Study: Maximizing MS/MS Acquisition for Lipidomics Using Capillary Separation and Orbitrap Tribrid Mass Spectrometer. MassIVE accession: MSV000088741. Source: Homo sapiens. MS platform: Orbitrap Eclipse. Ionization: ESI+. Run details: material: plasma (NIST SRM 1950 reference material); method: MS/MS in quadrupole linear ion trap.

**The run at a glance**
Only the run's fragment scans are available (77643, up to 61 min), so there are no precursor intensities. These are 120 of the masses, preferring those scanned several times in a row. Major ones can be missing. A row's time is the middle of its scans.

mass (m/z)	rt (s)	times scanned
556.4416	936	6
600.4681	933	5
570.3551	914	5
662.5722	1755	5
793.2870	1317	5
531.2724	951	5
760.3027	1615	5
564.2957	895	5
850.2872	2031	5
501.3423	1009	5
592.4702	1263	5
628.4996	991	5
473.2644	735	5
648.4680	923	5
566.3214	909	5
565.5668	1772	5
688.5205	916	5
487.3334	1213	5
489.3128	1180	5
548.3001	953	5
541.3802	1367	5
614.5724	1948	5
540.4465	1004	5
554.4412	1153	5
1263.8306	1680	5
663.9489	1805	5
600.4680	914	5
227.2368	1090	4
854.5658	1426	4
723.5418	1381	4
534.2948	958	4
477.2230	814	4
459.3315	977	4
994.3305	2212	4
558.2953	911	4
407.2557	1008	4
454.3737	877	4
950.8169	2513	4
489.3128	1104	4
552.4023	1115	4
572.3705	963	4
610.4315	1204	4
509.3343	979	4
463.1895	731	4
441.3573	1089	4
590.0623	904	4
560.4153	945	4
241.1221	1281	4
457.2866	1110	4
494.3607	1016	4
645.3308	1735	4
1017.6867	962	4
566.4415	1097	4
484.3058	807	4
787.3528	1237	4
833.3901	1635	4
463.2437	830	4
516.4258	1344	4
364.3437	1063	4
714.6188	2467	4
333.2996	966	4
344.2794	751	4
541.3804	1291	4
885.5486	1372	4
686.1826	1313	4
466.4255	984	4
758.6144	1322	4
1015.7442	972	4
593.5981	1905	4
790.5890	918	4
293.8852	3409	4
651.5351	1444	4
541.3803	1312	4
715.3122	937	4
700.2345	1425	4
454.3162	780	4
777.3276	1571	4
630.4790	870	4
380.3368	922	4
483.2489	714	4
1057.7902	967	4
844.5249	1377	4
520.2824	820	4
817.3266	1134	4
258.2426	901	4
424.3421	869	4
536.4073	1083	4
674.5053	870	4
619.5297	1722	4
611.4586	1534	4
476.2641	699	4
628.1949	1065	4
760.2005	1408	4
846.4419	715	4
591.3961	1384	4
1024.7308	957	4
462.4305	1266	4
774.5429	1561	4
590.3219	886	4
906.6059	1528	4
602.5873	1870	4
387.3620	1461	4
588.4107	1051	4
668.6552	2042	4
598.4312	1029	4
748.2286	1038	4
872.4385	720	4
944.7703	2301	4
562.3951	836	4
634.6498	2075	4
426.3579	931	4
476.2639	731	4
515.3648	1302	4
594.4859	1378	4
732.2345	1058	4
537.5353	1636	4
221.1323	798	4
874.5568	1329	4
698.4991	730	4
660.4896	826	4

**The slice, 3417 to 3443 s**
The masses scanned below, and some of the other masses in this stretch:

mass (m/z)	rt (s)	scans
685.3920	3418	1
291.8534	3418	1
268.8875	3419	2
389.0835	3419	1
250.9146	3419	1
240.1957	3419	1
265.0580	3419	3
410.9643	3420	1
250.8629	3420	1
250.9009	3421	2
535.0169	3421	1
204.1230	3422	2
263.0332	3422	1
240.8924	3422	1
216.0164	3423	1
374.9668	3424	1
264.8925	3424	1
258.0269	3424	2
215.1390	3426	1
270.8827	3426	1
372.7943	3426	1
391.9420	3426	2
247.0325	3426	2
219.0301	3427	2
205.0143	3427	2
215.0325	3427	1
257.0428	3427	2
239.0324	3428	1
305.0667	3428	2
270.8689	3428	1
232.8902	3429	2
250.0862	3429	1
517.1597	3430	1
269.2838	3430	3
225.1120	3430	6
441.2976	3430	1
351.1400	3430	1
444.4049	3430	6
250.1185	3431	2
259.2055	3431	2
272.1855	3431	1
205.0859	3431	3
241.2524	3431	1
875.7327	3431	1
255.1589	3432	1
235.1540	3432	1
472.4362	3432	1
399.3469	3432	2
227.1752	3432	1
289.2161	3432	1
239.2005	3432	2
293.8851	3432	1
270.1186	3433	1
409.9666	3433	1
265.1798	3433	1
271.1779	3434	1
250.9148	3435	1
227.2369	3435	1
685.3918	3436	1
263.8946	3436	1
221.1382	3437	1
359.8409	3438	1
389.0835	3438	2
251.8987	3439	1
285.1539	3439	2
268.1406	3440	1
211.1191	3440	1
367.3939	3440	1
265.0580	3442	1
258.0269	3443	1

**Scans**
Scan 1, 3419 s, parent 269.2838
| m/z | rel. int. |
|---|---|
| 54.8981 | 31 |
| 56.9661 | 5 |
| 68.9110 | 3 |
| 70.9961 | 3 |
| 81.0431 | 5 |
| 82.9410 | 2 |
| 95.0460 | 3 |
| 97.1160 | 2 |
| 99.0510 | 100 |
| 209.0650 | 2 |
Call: Best ion formula, uncertain: C18H37O+. This scan alone may not settle the call. Much of the strong signal is not assigned to this ion.

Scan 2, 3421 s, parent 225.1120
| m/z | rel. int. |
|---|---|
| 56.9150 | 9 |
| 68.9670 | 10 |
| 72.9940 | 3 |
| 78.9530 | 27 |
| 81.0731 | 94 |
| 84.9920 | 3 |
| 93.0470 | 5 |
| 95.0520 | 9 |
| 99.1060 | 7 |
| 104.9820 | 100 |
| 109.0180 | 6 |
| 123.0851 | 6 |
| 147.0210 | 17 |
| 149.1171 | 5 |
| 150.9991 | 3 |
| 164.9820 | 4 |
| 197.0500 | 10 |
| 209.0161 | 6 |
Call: Composition C12H17O4+; not identified further. This scan alone may not settle the call.

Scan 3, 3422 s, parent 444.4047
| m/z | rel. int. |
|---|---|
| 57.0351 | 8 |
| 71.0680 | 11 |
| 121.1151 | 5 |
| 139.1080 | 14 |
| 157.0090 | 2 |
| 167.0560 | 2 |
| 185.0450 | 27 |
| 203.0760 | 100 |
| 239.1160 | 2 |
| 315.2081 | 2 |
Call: Composition C26H54NO4+; not identified further. This scan alone may not settle the call. Much of the strong signal is not assigned to this ion.

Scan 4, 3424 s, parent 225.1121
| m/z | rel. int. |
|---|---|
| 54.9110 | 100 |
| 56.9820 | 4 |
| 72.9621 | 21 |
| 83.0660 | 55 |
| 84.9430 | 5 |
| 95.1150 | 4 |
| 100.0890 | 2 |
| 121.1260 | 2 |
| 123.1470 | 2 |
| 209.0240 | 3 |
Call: Composition C12H17O4+; not identified further. This scan alone may not settle the call. Much of the strong signal is not assigned to this ion.

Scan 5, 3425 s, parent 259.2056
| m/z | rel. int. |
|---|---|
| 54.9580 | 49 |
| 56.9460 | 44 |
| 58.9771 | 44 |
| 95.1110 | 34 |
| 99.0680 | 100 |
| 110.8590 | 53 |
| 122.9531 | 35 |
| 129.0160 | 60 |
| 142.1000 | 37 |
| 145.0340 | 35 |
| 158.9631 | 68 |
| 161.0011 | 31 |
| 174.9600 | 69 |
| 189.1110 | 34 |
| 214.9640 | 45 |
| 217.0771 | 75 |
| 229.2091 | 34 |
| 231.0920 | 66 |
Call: Best ion formula, uncertain: C18H27O+. Much of the strong signal is not assigned to this ion.

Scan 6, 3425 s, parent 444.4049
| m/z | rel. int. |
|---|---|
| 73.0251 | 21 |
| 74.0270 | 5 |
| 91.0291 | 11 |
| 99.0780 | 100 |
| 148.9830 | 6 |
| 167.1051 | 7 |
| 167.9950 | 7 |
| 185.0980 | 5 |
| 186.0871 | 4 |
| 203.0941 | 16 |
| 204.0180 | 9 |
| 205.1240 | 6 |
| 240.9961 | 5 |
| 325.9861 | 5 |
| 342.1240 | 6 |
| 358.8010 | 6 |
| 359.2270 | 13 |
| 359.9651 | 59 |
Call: Best ion formula, uncertain: C26H54NO4+. This scan alone may not settle the call. Much of the strong signal is not assigned to this ion.

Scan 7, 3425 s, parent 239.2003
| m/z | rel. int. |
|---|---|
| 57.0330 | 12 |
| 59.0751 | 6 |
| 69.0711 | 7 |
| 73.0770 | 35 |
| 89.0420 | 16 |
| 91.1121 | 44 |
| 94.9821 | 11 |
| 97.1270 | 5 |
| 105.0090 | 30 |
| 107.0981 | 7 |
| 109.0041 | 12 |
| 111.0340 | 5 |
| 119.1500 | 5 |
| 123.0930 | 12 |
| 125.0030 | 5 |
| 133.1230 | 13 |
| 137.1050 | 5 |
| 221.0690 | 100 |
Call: Best ion formula, uncertain: C15H27O2+. This ion alone may not settle the call. Much of the strong signal is not assigned to this ion.

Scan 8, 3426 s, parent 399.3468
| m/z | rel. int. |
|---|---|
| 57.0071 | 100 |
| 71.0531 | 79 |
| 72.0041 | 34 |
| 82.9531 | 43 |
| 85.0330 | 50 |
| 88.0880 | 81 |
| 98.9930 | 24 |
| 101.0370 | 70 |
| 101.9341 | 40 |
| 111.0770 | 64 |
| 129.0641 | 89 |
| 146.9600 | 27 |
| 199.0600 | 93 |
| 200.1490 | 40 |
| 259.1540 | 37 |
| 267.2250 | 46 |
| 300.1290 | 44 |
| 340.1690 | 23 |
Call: Best ion formula, uncertain: C24H47O4+. This scan alone may not settle the call. Much of the strong signal is not assigned to this ion.

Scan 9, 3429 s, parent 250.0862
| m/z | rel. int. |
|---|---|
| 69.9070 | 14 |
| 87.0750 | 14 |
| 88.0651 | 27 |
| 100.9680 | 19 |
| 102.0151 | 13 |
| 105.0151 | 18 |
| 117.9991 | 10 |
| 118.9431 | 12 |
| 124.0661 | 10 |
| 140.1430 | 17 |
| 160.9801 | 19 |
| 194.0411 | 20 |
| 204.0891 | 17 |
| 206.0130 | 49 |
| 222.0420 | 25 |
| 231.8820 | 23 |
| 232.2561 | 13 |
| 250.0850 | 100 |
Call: No annotation.

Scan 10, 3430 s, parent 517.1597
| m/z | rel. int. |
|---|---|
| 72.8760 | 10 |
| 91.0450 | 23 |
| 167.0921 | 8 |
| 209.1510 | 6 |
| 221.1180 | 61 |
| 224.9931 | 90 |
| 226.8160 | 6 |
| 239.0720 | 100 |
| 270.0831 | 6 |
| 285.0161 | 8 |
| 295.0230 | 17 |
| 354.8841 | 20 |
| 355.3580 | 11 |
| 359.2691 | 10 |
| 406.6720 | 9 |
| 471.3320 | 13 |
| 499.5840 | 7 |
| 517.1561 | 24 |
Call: Candidate ion formulas, none certain: C20H29N4O10S+ 0.09.

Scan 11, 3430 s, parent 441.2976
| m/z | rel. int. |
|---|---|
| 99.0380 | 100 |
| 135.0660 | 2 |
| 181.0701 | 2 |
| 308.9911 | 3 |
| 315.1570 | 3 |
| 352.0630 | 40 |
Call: Best ion formula, uncertain: C26H42NaO4+. This ion alone may not settle the call. Much of the strong signal is not assigned to this ion.

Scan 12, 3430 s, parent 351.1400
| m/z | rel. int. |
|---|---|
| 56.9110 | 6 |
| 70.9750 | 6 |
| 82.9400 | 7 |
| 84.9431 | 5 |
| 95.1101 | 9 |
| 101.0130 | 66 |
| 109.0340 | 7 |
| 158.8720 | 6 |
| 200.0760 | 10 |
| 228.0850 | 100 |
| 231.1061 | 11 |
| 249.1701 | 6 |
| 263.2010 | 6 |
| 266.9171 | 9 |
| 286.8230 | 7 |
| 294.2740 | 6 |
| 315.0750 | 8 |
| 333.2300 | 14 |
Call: Best ion formula, uncertain: C13H23N2O9+. Confidence 0.57.
Fragment ions:
  m/z 200.0760 C5H14NO7+
  m/z 228.0850 C10H14NO5+

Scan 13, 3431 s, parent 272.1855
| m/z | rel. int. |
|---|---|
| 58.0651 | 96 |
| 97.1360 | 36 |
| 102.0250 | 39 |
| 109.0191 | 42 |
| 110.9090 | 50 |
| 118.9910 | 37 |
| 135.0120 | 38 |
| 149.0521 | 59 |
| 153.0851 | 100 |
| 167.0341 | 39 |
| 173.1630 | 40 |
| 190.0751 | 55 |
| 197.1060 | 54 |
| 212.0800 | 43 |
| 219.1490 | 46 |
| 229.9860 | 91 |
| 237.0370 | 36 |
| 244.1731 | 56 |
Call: Not annotated.

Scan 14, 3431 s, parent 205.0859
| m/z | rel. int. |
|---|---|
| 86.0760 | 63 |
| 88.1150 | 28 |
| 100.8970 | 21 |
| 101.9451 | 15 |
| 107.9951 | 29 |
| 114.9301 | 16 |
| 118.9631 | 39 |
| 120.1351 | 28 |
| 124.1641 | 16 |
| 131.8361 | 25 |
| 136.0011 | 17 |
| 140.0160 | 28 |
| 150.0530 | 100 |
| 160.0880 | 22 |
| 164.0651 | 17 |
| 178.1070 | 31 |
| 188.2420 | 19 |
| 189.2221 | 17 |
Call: Best ion formula, uncertain: C12H13O3+. Much of the strong signal is not assigned to this ion.

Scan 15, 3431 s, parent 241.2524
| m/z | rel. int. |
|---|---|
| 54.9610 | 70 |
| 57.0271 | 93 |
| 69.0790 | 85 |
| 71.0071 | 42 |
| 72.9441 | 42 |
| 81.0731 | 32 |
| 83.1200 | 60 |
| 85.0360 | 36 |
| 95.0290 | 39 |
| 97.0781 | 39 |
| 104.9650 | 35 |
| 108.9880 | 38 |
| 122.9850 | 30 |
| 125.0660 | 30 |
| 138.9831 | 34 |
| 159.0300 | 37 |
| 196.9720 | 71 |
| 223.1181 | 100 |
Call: Unassigned.

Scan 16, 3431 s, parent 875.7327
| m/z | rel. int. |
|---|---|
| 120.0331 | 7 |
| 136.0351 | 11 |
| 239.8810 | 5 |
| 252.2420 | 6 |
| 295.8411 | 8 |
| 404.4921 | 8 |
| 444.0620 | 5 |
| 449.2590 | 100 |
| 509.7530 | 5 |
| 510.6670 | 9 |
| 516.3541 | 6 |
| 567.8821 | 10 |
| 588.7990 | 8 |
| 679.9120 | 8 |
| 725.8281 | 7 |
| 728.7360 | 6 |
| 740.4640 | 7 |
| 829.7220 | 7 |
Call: Best ion formula, uncertain: C52H100NaO8+. This ion alone may not settle the call. Much of the strong signal is not assigned to this ion.

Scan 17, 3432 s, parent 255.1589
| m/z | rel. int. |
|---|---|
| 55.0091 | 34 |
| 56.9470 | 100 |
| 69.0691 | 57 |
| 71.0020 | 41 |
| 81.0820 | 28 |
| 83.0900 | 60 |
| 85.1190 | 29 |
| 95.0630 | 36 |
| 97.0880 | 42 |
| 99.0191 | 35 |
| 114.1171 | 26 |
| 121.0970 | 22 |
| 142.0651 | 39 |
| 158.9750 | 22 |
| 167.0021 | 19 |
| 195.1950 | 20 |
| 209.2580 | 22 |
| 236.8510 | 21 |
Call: Unassigned.

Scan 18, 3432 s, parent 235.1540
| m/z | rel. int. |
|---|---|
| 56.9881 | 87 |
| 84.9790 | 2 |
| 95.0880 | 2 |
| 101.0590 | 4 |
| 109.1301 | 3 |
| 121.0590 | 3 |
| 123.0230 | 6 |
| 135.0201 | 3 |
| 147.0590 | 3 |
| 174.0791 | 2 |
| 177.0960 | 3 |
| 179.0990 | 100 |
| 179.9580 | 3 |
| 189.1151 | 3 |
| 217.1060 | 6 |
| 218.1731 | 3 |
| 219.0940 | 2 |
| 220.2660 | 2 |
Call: Composition C11H23O5+; not identified further. This scan alone may not settle the call.

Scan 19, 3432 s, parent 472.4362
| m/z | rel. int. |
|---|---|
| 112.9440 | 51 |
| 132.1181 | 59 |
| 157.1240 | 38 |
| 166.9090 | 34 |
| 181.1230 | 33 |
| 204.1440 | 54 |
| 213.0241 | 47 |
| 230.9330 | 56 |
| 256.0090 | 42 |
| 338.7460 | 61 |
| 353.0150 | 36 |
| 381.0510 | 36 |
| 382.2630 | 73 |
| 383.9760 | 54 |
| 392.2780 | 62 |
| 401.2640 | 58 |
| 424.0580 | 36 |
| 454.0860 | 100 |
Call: Best ion formula, uncertain: C28H58NO4+. This scan alone may not settle the call. Much of the strong signal is not assigned to this ion.

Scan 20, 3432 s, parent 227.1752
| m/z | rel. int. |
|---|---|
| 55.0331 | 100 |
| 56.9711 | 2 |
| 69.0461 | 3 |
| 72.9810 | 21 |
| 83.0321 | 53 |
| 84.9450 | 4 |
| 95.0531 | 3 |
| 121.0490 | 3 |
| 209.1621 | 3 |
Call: Best ion formula, uncertain: C12H23N2O2+. This scan alone may not settle the call. Much of the strong signal is not assigned to this ion.

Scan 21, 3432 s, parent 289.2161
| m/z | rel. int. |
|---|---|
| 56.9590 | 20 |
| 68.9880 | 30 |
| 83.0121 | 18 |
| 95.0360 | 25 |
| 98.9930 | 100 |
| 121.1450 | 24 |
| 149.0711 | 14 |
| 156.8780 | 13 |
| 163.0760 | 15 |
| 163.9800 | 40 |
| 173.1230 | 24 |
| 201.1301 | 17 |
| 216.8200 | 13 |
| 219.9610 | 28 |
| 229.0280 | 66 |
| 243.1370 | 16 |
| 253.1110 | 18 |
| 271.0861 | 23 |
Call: Unassigned.

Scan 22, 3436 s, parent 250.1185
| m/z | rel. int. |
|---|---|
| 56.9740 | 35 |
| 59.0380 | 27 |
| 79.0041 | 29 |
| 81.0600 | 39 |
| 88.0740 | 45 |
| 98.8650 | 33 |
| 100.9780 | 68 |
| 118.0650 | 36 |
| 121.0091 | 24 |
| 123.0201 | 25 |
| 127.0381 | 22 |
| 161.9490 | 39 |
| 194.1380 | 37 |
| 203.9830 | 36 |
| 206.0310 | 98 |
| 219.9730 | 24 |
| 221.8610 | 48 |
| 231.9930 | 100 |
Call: Unassigned.

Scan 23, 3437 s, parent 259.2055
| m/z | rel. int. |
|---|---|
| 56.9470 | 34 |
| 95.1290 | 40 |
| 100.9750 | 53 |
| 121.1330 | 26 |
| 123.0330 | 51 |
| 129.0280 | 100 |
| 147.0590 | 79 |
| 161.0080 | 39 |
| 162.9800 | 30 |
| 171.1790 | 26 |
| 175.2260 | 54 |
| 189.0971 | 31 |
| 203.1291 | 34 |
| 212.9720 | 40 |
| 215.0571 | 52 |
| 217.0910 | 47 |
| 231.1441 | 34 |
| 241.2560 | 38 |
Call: No confident match or formula.

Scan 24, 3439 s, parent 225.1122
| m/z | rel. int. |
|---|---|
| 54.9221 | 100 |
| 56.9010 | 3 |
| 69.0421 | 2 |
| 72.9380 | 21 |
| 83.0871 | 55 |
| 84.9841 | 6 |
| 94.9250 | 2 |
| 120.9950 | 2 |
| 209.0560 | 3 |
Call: Composition C12H17O4+; not identified further. This scan alone may not settle the call. Much of the strong signal is not assigned to this ion.

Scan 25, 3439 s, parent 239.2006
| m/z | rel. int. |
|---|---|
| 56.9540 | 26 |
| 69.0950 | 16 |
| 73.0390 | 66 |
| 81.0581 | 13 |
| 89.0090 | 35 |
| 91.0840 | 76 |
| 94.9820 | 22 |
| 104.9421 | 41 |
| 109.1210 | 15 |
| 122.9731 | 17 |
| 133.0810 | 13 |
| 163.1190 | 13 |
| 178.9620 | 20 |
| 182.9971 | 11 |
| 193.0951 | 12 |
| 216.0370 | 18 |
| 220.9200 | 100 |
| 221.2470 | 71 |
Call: Best ion formula, uncertain: C15H27O2+. Much of the strong signal is not assigned to this ion.

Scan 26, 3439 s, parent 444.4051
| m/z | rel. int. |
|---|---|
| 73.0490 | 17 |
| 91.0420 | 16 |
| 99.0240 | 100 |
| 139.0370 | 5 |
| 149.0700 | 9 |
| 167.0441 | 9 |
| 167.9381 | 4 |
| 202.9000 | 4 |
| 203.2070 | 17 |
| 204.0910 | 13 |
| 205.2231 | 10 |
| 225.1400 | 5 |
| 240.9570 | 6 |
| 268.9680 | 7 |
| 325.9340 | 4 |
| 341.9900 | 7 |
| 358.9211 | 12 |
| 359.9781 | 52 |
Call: Best ion formula, uncertain: C26H54NO4+.

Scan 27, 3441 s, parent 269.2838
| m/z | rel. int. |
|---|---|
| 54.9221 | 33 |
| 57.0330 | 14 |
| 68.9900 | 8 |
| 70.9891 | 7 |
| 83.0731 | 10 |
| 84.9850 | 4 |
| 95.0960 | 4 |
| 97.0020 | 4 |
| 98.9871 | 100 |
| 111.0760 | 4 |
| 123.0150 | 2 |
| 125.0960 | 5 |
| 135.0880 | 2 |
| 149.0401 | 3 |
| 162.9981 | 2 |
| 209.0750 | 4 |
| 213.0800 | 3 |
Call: No confident match or formula.

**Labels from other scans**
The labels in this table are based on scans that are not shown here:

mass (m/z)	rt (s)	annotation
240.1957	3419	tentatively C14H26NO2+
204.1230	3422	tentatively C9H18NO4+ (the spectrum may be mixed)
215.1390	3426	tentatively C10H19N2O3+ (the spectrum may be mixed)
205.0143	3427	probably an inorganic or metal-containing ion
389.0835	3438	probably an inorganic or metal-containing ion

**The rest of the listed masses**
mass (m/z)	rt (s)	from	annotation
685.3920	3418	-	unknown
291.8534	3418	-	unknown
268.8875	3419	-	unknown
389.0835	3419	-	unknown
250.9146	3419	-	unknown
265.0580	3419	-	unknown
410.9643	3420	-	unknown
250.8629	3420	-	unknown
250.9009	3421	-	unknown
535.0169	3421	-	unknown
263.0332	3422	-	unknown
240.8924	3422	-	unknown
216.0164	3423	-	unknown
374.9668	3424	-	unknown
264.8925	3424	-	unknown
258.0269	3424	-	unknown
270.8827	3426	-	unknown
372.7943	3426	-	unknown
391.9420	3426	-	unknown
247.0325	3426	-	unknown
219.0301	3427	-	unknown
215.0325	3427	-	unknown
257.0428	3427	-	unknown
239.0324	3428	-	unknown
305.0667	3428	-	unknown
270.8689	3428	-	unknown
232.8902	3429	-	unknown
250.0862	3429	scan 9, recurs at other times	unknown (perhaps background, or a peak's tail)
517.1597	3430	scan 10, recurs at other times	unknown (perhaps background, or a peak's tail)
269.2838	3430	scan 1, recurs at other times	tentatively C18H37O+ (the spectrum may be mixed) (perhaps background, or a peak's tail)
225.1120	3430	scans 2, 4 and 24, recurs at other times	probably C12H17O4+ (perhaps background, or a peak's tail)
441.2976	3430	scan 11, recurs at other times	tentatively C26H42NaO4+ (the spectrum may be mixed) (perhaps background, or a peak's tail)
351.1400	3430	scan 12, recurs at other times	tentatively C13H23N2O9+ (perhaps background, or a peak's tail)
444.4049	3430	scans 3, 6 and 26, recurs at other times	probably C26H54NO4+ (the spectrum may be mixed) (perhaps background, or a peak's tail)
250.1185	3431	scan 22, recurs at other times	unknown (perhaps background, or a peak's tail)
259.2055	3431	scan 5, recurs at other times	tentatively C18H27O+ (the spectrum may be mixed) (perhaps background, or a peak's tail)
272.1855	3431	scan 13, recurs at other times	unknown (perhaps background, or a peak's tail)
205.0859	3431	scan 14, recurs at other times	tentatively C12H13O3+ (the spectrum may be mixed) (perhaps background, or a peak's tail)
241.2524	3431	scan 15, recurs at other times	unknown (perhaps background, or a peak's tail)
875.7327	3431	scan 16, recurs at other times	tentatively C52H100NaO8+ (the spectrum may be mixed) (perhaps background, or a peak's tail)
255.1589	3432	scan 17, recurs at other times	unknown (perhaps background, or a peak's tail)
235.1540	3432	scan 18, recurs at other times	probably C11H23O5+ (perhaps background, or a peak's tail)
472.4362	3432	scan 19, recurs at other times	tentatively C28H58NO4+ (the spectrum may be mixed) (perhaps background, or a peak's tail)
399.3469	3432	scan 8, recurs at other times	tentatively C24H47O4+ (the spectrum may be mixed) (perhaps background, or a peak's tail)
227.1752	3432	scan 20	tentatively C12H23N2O2+ (the spectrum may be mixed)
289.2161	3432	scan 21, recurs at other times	unknown (perhaps background, or a peak's tail)
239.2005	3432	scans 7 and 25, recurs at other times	tentatively C15H27O2+ (the spectrum may be mixed) (perhaps background, or a peak's tail)
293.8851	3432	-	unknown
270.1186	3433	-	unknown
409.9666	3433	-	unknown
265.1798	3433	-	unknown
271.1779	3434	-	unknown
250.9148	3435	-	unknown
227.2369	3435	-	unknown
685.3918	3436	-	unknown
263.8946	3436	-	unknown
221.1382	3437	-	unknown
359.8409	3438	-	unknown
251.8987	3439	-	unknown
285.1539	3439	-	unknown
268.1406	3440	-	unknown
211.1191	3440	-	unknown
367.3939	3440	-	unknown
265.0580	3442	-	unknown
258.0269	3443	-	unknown